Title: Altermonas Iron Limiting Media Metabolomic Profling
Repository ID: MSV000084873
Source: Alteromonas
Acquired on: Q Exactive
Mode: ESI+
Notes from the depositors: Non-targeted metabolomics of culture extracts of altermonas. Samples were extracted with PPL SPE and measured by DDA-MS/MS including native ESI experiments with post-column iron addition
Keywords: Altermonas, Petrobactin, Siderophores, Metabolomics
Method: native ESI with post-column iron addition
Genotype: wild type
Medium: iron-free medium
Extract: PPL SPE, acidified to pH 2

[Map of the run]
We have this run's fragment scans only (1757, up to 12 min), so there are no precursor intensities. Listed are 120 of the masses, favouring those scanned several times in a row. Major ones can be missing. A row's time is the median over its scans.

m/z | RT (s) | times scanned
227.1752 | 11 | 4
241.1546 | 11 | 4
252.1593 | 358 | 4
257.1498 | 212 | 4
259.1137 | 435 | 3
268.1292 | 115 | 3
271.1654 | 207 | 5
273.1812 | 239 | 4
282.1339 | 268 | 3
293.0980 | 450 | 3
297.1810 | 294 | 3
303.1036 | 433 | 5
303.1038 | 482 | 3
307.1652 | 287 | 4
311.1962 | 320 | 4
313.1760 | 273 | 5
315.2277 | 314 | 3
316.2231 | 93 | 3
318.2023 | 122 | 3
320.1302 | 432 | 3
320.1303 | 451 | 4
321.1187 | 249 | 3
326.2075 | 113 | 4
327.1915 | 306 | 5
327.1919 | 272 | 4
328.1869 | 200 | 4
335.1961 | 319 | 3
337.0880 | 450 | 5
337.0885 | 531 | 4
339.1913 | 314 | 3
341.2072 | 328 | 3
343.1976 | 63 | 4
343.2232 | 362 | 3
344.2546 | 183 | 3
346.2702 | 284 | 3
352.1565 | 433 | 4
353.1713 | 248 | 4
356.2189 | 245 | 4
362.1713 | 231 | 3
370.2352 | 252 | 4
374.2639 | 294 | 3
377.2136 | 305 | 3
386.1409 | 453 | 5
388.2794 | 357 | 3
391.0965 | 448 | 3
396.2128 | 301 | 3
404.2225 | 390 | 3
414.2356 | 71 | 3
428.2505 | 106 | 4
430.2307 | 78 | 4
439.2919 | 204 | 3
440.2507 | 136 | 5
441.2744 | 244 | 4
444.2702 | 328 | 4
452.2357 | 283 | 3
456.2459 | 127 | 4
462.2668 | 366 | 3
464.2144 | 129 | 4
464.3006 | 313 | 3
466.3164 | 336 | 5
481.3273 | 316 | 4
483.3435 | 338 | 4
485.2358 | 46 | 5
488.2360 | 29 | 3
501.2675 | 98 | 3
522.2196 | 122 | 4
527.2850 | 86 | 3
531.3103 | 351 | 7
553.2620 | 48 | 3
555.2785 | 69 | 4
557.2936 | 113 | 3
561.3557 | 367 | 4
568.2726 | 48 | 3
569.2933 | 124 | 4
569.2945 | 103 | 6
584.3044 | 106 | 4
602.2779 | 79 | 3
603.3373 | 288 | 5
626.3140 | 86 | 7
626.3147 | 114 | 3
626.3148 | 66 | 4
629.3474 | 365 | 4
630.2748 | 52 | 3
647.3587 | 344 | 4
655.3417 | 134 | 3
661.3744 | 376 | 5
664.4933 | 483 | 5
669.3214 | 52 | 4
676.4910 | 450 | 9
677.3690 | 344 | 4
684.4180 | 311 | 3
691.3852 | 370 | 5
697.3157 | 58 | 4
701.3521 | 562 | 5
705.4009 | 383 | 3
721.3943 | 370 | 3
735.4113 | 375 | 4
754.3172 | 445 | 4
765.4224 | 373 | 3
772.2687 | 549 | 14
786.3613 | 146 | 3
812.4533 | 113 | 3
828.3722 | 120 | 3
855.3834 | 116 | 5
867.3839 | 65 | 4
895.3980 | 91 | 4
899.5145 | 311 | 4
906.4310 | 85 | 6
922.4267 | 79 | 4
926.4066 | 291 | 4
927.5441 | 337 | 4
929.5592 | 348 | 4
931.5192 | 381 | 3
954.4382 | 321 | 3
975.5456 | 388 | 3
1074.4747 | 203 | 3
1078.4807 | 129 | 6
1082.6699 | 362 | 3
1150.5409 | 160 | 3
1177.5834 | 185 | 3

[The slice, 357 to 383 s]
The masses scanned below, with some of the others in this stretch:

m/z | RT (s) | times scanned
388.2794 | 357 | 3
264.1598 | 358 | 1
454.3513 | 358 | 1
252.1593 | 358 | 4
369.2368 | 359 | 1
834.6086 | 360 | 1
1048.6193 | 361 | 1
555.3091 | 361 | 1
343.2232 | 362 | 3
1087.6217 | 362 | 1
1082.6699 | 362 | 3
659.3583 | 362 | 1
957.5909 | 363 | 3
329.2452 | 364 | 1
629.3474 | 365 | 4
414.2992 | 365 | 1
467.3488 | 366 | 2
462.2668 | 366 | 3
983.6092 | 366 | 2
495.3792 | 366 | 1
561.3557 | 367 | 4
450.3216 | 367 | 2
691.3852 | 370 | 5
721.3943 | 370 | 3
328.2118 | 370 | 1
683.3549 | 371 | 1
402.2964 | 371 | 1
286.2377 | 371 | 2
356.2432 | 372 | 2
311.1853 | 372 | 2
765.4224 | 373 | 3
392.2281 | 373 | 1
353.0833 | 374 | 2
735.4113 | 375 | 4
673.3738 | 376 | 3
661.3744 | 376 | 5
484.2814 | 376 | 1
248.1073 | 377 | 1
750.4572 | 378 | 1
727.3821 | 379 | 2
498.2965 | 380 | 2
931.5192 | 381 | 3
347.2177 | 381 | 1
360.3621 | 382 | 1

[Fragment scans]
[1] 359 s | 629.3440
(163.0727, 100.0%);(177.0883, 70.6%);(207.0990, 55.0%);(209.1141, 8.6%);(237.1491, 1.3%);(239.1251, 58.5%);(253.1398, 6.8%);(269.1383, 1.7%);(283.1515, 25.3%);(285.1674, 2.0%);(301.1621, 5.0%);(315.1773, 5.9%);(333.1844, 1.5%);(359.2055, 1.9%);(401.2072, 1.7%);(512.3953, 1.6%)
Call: Ion formula probably C29H54N2NaO9S+. This ion alone may not settle the call. (p = 0.69).
Peak assignments:
- m/z 163.0727 C8H12NaO2+
- m/z 177.0883 C9H14NaO2+
- m/z 207.0990 C10H16NaO3+

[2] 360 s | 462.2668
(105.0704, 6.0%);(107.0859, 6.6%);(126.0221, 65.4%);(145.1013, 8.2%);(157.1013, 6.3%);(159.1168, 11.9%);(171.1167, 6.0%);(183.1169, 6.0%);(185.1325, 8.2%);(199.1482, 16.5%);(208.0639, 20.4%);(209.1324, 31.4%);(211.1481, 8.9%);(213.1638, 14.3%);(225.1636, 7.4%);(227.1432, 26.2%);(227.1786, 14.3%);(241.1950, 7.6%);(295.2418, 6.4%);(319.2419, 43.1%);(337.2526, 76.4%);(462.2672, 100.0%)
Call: Ion formula probably C26H40NO4S+. (p = 0.64).
Peak assignments:
- m/z 105.0704 C8H9+
- m/z 107.0859 C8H11+
- m/z 126.0221 C2H8NO3S+
- m/z 145.1013 C11H13+
- m/z 157.1013 C12H13+
- m/z 159.1168 C12H15+
- m/z 171.1167 C13H15+
- m/z 183.1169 C14H15+
- m/z 185.1325 C14H17+
- m/z 199.1482 C15H19+
- m/z 208.0639 C7H14NO4S+
- m/z 209.1324 C16H17+
- m/z 211.1481 C16H19+
- m/z 213.1638 C16H21+
- m/z 225.1636 C17H21+
- m/z 227.1432 C16H19O+
- m/z 227.1786 C17H23+
- m/z 241.1950 C18H25+
- m/z 295.2418 C22H31+
- m/z 319.2419 C24H31+
- m/z 337.2526 C24H33O+
- m/z 462.2672 C26H40NO4S+ precursor

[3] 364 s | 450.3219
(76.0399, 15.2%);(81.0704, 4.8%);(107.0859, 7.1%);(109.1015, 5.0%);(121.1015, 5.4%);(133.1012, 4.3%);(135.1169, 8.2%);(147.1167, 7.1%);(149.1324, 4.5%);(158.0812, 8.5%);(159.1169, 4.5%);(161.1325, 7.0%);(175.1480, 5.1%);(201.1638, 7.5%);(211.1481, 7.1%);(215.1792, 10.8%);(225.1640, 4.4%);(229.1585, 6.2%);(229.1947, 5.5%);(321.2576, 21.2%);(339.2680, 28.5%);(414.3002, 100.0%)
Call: Glycoursodeoxycholic acid, CC(CCC(=O)NCC(=O)O)C1CCC2C3C(O)CC4CC(O)CCC4(C)C3CCC12C or a close isomer (C26H43NO5, [M+H]+). (p = 0.98).
Peak assignments:
- m/z 76.0399 C2H6NO2+
- m/z 81.0704 C6H9+
- m/z 107.0859 C8H11+
- m/z 109.1015 C8H13+
- m/z 121.1015 C9H13+
- m/z 133.1012 C10H13+
- m/z 135.1169 C10H15+
- m/z 147.1167 C11H15+
- m/z 149.1324 C11H17+
- m/z 158.0812 C7H12NO3+
- m/z 159.1169 C12H15+
- m/z 161.1325 C12H17+
- m/z 175.1480 C13H19+
- m/z 201.1638 C15H21+
- m/z 211.1481 C16H19+
- m/z 215.1792 C16H23+
- m/z 225.1640 C17H21+
- m/z 229.1585 C16H21O+
- m/z 229.1947 C17H25+
- m/z 321.2576 C24H33+
- m/z 339.2680 C24H35O+
- m/z 414.3002 C26H40NO3+ (2 H2O lost)

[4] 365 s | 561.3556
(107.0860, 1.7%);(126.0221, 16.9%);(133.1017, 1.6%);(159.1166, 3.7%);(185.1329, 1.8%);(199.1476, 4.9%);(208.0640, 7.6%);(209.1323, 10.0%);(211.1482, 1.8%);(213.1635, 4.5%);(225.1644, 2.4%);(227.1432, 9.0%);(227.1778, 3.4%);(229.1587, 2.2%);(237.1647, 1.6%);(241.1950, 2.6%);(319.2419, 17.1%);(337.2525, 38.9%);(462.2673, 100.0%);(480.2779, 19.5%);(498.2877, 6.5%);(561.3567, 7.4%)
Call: C28H53N2O7S+; most likely C28H49NO7S as [M+NH4]+. No structure assigned. (p = 0.73).
Peak assignments:
- m/z 126.0221 C2H8NO3S+
- m/z 199.1476 C15H19+
- m/z 208.0640 C7H14NO4S+
- m/z 213.1635 C16H21+
- m/z 227.1432 C16H19O+
- m/z 319.2419 C16H35N2O2S+
- m/z 337.2525 C16H37N2O3S+
- m/z 462.2673 C26H40NO4S+
- m/z 480.2779 C26H42NO5S+
- m/z 498.2877 C26H44NO6S+
- m/z 561.3567 C28H53N2O7S+ precursor

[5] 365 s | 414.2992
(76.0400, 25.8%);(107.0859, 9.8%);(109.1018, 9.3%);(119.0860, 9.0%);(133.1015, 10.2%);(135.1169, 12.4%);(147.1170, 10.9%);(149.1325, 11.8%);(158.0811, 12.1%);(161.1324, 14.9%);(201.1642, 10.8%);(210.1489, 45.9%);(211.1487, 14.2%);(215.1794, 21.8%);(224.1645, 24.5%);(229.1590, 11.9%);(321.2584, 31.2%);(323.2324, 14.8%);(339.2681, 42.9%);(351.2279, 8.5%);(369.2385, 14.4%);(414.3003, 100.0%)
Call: Elutes with scan 3, and together they fit one molecule, C26H43NO5, as [M+H]+ there and [M+H-2H2O]+ here. That would make the ion C26H40NO3+.
Peak assignments:
- m/z 76.0400 C2H6NO2+
- m/z 107.0859 C8H11+
- m/z 109.1018 C8H13+
- m/z 119.0860 C9H11+
- m/z 133.1015 C10H13+
- m/z 135.1169 C10H15+
- m/z 147.1170 C11H15+
- m/z 149.1325 C11H17+
- m/z 158.0811 C7H12NO3+
- m/z 161.1324 C12H17+
- m/z 201.1642 C15H21+
- m/z 210.1489 C12H20NO2+
- m/z 211.1487 C16H19+
- m/z 215.1794 C16H23+
- m/z 224.1645 C13H22NO2+
- m/z 229.1590 C16H21O+
- m/z 321.2584 C24H33+ (C2H7NO3 lost)
- m/z 339.2681 C24H35O+ (C2H5NO2 lost)
- m/z 414.3003 C26H40NO3+ precursor

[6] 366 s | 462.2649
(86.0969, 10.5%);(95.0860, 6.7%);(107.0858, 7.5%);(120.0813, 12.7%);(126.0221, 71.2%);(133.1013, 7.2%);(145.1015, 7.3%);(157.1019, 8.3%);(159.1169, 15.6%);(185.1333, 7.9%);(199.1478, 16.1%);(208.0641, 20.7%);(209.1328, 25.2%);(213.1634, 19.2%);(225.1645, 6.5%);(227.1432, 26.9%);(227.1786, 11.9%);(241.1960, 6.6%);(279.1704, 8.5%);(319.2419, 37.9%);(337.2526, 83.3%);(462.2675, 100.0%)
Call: Ion formula probably C26H40NO4S+. (p = 0.64).
Peak assignments:
- m/z 86.0969 C5H12N+
- m/z 95.0860 C7H11+
- m/z 107.0858 C8H11+
- m/z 120.0813 C8H10N+
- m/z 126.0221 C2H8NO3S+
- m/z 133.1013 C10H13+
- m/z 145.1015 C11H13+
- m/z 157.1019 C12H13+
- m/z 159.1169 C12H15+
- m/z 185.1333 C14H17+
- m/z 199.1478 C15H19+
- m/z 208.0641 C7H14NO4S+
- m/z 209.1328 C16H17+
- m/z 213.1634 C16H21+
- m/z 225.1645 C17H21+
- m/z 227.1432 C16H19O+
- m/z 227.1786 C17H23+
- m/z 241.1960 C18H25+
- m/z 319.2419 C24H31+
- m/z 337.2526 C24H33O+
- m/z 462.2675 C26H40NO4S+ precursor

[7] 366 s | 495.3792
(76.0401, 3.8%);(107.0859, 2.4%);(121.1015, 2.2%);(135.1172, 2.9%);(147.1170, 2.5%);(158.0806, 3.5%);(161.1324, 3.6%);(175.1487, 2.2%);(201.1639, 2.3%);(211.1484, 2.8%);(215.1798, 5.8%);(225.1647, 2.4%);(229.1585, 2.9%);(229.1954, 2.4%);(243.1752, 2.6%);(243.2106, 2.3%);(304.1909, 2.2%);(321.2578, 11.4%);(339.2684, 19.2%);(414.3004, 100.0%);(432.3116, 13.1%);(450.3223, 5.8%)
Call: C28H51N2O5+; most likely C28H47NO5 as [M+NH4]+. No structure assigned. (p = 0.72). Class: Steroids and steroid derivatives.
Possible structures for C28H47NO5 [M+NH4]+ (probability):
- CCOC(=O)CNC(=O)CCC(C)C1CCC2C3CCC4CC(O)CCC4(C)C3CC(O)C12C 0.06
- CCOC(=O)CNC(=O)CCC(C)C1CCC2C3C(O)CC4CC(O)CCC4(C)C3CCC12C 0.06
- CCOC1CCC2(C)C(C1)CC(O)C1C2CCC2(C)C(C(C)CCC(=O)NCC(=O)O)CCC12 (in silico) 0.03
- other 0.85
Peak assignments:
- m/z 215.1798 C16H23+
- m/z 414.3004 C26H40NO3+
- m/z 432.3116 C26H42NO4+
- m/z 450.3223 C26H44NO5+ (C2H7N lost)

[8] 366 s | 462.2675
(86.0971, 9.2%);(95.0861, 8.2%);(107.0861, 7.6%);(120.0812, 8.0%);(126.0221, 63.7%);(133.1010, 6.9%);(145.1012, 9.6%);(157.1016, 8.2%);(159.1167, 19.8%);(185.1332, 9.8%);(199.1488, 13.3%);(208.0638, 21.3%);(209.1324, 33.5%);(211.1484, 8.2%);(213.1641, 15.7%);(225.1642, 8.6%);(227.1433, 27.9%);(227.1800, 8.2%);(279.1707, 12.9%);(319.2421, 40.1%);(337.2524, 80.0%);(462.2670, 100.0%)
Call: Ion formula probably C26H40NO4S+. (p = 0.64).
Peak assignments:
- m/z 86.0971 C5H12N+
- m/z 95.0861 C7H11+
- m/z 107.0861 C8H11+
- m/z 120.0812 C8H10N+
- m/z 126.0221 C2H8NO3S+
- m/z 133.1010 C10H13+
- m/z 145.1012 C11H13+
- m/z 157.1016 C12H13+
- m/z 159.1167 C12H15+
- m/z 185.1332 C14H17+
- m/z 199.1488 C15H19+
- m/z 208.0638 C7H14NO4S+
- m/z 209.1324 C16H17+
- m/z 211.1484 C16H19+
- m/z 213.1641 C16H21+
- m/z 225.1642 C17H21+
- m/z 227.1433 C16H19O+
- m/z 227.1800 C17H23+
- m/z 319.2421 C24H31+
- m/z 337.2524 C24H33O+
- m/z 462.2670 C26H40NO4S+ precursor

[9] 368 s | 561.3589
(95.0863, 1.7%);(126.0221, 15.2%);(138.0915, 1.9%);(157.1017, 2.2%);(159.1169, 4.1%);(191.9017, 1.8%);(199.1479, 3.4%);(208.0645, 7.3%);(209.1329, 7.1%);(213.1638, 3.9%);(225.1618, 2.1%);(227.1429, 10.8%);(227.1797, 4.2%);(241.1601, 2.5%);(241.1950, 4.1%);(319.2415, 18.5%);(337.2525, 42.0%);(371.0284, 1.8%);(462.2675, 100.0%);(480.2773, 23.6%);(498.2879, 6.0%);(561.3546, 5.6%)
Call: C28H53N2O7S+; most likely C28H49NO7S as [M+NH4]+. No structure assigned. (p = 0.82).
Possible structures for C28H49NO7S [M+NH4]+ (probability):
- CCOC1CCC2(C)C(C1)CC(O)C1C2CC(O)C2(C)C(C(C)CCC(=O)NCCS(=O)(=O)O)CCC12 (in silico) 0.07
- CCOC1CC2CC(O)CCC2(C)C2CC(O)C3(C)C(C(C)CCC(=O)NCCS(=O)(=O)O)CCC3C12 (in silico) 0.06
- other 0.87
Peak assignments:
- m/z 126.0221 C2H8NO3S+
- m/z 159.1169 C12H15+
- m/z 208.0645 C7H14NO4S+
- m/z 227.1429 C16H19O+
- m/z 227.1797 C17H23+
- m/z 241.1950 C18H25+
- m/z 319.2415 C16H35N2O2S+
- m/z 337.2525 C16H37N2O3S+
- m/z 462.2675 C26H40NO4S+
- m/z 480.2773 C26H42NO5S+
- m/z 498.2879 C26H44NO6S+
- m/z 561.3546 C28H53N2O7S+ precursor

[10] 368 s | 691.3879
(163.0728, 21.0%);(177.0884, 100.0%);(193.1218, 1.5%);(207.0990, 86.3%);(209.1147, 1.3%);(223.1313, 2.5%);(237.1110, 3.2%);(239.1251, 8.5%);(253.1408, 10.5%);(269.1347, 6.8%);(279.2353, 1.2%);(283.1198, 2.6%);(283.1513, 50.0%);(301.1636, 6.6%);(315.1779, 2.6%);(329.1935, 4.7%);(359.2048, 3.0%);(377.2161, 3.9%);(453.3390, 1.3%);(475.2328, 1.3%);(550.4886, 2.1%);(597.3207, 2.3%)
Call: Ranked ion formulas (unconfirmed): C32H60NaO14+ 0.16. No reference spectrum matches.

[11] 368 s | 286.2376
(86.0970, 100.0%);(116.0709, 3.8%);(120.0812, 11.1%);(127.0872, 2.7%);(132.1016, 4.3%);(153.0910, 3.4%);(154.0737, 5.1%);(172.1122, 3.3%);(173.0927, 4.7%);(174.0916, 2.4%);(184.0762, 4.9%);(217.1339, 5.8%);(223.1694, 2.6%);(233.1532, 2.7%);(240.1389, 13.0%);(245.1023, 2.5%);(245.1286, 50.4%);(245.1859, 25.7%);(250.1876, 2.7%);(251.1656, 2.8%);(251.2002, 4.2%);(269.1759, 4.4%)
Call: C16H32NO3+; most likely C16H31NO3 as [M+H]+. No structure assigned. (p = 0.85).
Peak assignments:
- m/z 86.0970 C5H12N+
- m/z 120.0812 C8H10N+
- m/z 132.1016 C6H14NO2+
- m/z 251.2002 C16H27O2+ (H2O + NH3 lost)

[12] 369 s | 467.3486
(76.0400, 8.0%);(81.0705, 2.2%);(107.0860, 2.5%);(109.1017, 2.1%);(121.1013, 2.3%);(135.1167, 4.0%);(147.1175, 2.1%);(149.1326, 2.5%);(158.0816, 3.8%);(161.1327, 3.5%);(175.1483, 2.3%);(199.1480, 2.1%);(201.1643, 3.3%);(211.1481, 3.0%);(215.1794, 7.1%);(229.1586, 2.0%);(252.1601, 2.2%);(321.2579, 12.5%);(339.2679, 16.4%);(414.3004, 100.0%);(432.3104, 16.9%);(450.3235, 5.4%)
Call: Elutes with scan 3, and together they fit one molecule, C26H43NO5, as [M+H]+ there and [M+NH4]+ here. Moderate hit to Glycoursodeoxycholic acid, CC(CCC(=O)NCC(=O)O)C1CCC2C3C(O)CC4CC(O)CCC4(C)C3CCC12C; C26H43NO5 as [M+NH4]+. The formula is firmer than the structure.
Peak assignments:
- m/z 76.0400 C2H6NO2+
- m/z 81.0705 C6H9+
- m/z 109.1017 C8H13+
- m/z 147.1175 C11H15+
- m/z 149.1326 C11H17+
- m/z 158.0816 C7H12NO3+
- m/z 161.1327 C12H17+
- m/z 175.1483 C13H19+
- m/z 199.1480 C15H19+
- m/z 201.1643 C15H21+
- m/z 211.1481 C16H19+
- m/z 215.1794 C16H23+
- m/z 321.2579 C24H33+
- m/z 339.2679 C24H35O+
- m/z 414.3004 C26H40NO3+ (2 H2O + NH3 lost)
- m/z 432.3104 C26H42NO4+ (H2O + NH3 lost)
- m/z 450.3235 C26H44NO5+ (NH3 lost)

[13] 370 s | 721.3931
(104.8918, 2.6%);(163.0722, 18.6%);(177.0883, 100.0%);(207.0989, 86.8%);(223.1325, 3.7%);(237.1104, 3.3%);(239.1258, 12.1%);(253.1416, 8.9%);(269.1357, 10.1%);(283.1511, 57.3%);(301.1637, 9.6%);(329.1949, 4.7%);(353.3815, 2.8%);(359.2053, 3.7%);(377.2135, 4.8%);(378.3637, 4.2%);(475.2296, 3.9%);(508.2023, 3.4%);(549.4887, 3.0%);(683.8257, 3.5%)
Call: Ranked ion formulas (unconfirmed): C40H58NaO10+ 0.15. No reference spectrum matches.

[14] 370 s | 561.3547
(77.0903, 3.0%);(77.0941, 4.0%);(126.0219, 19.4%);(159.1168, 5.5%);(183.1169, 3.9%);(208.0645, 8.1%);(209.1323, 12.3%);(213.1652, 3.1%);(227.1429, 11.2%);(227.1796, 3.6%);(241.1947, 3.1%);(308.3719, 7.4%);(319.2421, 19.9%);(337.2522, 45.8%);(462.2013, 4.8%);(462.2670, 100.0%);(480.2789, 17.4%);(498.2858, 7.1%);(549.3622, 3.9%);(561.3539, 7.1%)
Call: C28H53N2O7S+; most likely C28H49NO7S as [M+NH4]+. No structure assigned. (p = 0.81). Class: Steroids and steroid derivatives.
Possible structures for C28H49NO7S [M+NH4]+ (probability):
- CCOC1CCC2(C)C(C1)CC(O)C1C2CC(O)C2(C)C(C(C)CCC(=O)NCCS(=O)(=O)O)CCC12 (in silico) 0.07
- CCOC1CC2CC(O)CCC2(C)C2CC(O)C3(C)C(C(C)CCC(=O)NCCS(=O)(=O)O)CCC3C12 (in silico) 0.06
- other 0.87
Peak assignments:
- m/z 126.0219 C2H8NO3S+
- m/z 159.1168 C12H15+
- m/z 208.0645 C7H14NO4S+
- m/z 227.1429 C16H19O+
- m/z 319.2421 C16H35N2O2S+
- m/z 337.2522 C16H37N2O3S+
- m/z 462.2670 C26H40NO4S+
- m/z 480.2789 C26H42NO5S+
- m/z 561.3539 C28H53N2O7S+ precursor

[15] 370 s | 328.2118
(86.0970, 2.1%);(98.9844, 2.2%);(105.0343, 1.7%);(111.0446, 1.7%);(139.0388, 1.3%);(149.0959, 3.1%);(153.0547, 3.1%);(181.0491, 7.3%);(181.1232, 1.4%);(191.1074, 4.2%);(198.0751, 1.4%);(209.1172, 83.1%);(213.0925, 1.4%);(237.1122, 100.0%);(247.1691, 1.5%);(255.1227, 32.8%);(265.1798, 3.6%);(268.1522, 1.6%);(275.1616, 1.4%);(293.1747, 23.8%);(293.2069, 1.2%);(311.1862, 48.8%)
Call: C17H30NO5+; most likely C17H26O5 as [M+NH4]+. No structure assigned. (p = 0.77).
Peak assignments:
- m/z 209.1172 C12H17O3+
- m/z 255.1227 C13H19O5+ (C4H11N lost)
- m/z 293.1747 C17H25O4+ (H2O + NH3 lost)
- m/z 311.1862 C17H27O5+ (NH3 lost)

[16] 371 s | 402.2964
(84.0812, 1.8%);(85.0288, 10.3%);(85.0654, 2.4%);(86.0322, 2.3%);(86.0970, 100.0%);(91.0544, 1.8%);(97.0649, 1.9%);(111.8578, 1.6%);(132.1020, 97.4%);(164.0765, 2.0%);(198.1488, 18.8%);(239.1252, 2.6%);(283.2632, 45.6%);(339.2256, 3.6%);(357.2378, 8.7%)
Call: Fragments with one fitting formula: 132.1020 C6H14NO2+, 86.0970 C5H12N+, 85.0288 C4H5O2+. Often a marker: 86.0970 (leucine or isoleucine immonium); isomers are possible. Ranked ion formulas (unconfirmed): C20H40N3O5+ 0.32. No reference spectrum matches.

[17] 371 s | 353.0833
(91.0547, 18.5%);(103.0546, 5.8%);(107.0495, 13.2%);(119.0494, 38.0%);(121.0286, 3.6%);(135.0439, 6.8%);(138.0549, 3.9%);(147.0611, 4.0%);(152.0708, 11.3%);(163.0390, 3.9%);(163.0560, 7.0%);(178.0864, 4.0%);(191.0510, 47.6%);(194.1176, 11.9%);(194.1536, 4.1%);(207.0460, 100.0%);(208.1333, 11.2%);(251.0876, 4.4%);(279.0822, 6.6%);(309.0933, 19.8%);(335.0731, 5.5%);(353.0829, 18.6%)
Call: Neutral losses: CO2 to 309.0933. Fragments with one fitting formula: 152.0708 C8H10NO2+, 107.0495 C7H7O+, 103.0546 C8H7+, 91.0547 C7H7+. Often a marker: 91.0547 (benzyl or tropylium); isomers are possible. No formula scored well. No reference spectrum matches.

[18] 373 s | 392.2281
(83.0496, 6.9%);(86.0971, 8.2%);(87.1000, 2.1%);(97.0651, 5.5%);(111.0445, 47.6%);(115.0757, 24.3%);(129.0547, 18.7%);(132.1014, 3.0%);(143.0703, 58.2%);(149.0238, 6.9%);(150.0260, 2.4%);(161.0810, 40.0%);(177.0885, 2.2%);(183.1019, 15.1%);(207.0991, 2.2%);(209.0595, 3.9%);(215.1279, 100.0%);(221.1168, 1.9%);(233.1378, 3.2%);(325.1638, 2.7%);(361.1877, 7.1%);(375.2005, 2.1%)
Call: Composition C18H34NO8+; not identified further. (p = 1.00).
Peak assignments:
- m/z 83.0496 C5H7O+
- m/z 97.0651 C6H9O+
- m/z 111.0445 C6H7O2+
- m/z 115.0757 C6H11O2+
- m/z 129.0547 C6H9O3+
- m/z 143.0703 C7H11O3+
- m/z 149.0238 C8H5O3+
- m/z 161.0810 C7H13O4+
- m/z 183.1019 C10H15O3+
- m/z 215.1279 C11H19O4+
- m/z 361.1877 C17H29O8+ (CH5N lost)

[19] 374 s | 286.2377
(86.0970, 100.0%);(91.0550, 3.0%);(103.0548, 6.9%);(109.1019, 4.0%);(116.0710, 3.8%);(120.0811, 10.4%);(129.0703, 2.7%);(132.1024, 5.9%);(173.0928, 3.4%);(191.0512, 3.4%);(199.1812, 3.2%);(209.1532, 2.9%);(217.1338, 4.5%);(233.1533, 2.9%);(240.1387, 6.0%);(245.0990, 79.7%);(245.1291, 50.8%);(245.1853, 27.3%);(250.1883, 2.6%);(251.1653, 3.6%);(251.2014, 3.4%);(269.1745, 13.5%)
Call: C16H32NO3+; most likely C16H31NO3 as [M+H]+. No structure assigned. Much of the strong signal is not assigned to this ion.

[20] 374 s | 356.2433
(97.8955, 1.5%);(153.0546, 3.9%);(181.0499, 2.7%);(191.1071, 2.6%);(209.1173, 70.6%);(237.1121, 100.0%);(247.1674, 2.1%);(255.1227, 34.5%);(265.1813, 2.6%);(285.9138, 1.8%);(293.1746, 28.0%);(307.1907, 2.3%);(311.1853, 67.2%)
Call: C19H34NO5+; most likely C19H30O5 as [M+NH4]+. No structure assigned. (p = 0.87).
Peak assignments:
- m/z 209.1173 C12H17O3+
- m/z 255.1227 C13H19O5+
- m/z 293.1746 C17H25O4+
- m/z 311.1853 C17H27O5+ (C2H7N lost)

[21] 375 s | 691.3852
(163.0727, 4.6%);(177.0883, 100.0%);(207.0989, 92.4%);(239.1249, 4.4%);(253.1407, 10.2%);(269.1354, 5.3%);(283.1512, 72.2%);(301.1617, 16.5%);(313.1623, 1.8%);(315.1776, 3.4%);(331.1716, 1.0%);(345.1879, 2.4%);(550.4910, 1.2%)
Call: Ranked ion formulas (unconfirmed): C32H60NaO14+ 0.22. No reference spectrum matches.

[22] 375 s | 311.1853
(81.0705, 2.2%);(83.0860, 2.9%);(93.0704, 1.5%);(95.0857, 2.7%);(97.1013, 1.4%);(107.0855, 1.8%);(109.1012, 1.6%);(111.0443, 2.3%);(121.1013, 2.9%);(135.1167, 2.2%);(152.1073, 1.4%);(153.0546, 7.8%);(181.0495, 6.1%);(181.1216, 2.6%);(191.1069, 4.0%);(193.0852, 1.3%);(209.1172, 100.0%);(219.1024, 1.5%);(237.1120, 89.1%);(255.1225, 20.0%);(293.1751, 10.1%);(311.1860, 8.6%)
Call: Appears at about the same time as scan 15, and the two masses fit one molecule, C17H26O5, as [M+NH4]+ there and [M+H]+ here. That would make the ion C17H27O5+.
Peak assignments:
- m/z 153.0546 C8H9O3+
- m/z 181.0495 C9H9O4+
- m/z 209.1172 C12H17O3+
- m/z 237.1120 C13H17O4+ (C4H10O lost)
- m/z 255.1225 C13H19O5+ (C4H8 lost)
- m/z 293.1751 C17H25O4+ (H2O lost)
- m/z 311.1860 C17H27O5+ precursor

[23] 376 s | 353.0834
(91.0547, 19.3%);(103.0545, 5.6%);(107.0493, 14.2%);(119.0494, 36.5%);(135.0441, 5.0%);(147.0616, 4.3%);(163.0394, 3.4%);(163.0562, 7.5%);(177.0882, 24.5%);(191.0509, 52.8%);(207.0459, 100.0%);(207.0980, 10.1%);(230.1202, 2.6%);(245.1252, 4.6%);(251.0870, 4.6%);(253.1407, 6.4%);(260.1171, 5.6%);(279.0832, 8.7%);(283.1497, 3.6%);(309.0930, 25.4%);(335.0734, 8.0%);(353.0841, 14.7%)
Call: Neutral losses: CO2 to 309.0930. Fragments with one fitting formula: 107.0493 C7H7O+, 103.0545 C8H7+, 91.0547 C7H7+. Often a marker: 91.0547 (benzyl or tropylium); isomers are possible. No formula scored well. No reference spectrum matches.

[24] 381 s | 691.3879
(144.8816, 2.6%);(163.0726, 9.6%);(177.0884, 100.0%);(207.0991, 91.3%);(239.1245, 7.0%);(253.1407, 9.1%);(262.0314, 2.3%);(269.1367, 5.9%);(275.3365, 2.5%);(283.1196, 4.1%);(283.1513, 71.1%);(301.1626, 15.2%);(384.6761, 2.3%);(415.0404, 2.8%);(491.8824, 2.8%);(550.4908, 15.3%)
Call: Ranked ion formulas (unconfirmed): C32H60NaO14+ 0.34. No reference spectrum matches.

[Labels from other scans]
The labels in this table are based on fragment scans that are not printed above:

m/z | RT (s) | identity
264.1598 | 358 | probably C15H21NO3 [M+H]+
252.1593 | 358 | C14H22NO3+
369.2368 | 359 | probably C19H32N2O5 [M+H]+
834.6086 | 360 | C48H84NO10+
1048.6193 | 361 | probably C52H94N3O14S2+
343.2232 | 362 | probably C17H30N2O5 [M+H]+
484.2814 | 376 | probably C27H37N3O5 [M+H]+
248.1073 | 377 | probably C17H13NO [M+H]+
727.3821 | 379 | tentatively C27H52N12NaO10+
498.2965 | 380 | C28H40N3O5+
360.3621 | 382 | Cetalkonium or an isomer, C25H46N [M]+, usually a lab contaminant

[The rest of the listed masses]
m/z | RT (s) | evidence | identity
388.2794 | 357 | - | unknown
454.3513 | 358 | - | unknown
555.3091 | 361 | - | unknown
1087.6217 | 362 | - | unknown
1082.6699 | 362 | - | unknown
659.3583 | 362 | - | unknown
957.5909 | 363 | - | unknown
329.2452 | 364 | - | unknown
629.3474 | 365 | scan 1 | tentatively C29H54N2NaO9S+
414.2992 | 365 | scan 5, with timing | probably [M+H-2H2O]+ of the molecule that gives 450.3216 (Glycoursodeoxycholic acid or an isomer)
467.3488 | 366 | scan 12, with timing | probably [M+NH4]+ of the molecule that gives 450.3216 (Glycoursodeoxycholic acid or an isomer)
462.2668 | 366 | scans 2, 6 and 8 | tentatively C26H40NO4S+
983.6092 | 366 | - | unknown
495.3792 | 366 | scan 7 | probably C28H47NO5 [M+NH4]+
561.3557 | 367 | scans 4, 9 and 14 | probably C28H49NO7S [M+NH4]+
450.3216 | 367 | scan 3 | Glycoursodeoxycholic acid or an isomer, C26H43NO5 [M+H]+
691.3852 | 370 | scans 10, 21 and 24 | unknown
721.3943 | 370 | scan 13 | unknown
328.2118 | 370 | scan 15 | probably C17H26O5 [M+NH4]+
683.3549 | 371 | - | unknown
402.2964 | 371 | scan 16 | unknown
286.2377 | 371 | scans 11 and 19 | probably C16H31NO3 [M+H]+
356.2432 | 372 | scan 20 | probably C19H30O5 [M+NH4]+
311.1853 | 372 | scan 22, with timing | probably [M+H]+ of the molecule that gives 328.2118 (C17H26O5)
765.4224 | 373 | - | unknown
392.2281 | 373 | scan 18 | C18H34NO8+
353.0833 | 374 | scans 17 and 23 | unknown
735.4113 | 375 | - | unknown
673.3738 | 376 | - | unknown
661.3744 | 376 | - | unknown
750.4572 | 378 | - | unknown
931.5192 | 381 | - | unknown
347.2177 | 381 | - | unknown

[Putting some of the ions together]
- At 367 s, 3 masses probably come from one molecule, Glycoursodeoxycholic acid or an isomer (C26H43NO5): 450.3216 [M+H]+, 467.3488 [M+NH4]+ and 414.2992 [M+H-2H2O]+.
- At 370 s, 2 masses probably come from one molecule, C17H26O5: 328.2118 [M+NH4]+ and 311.1853 [M+H]+.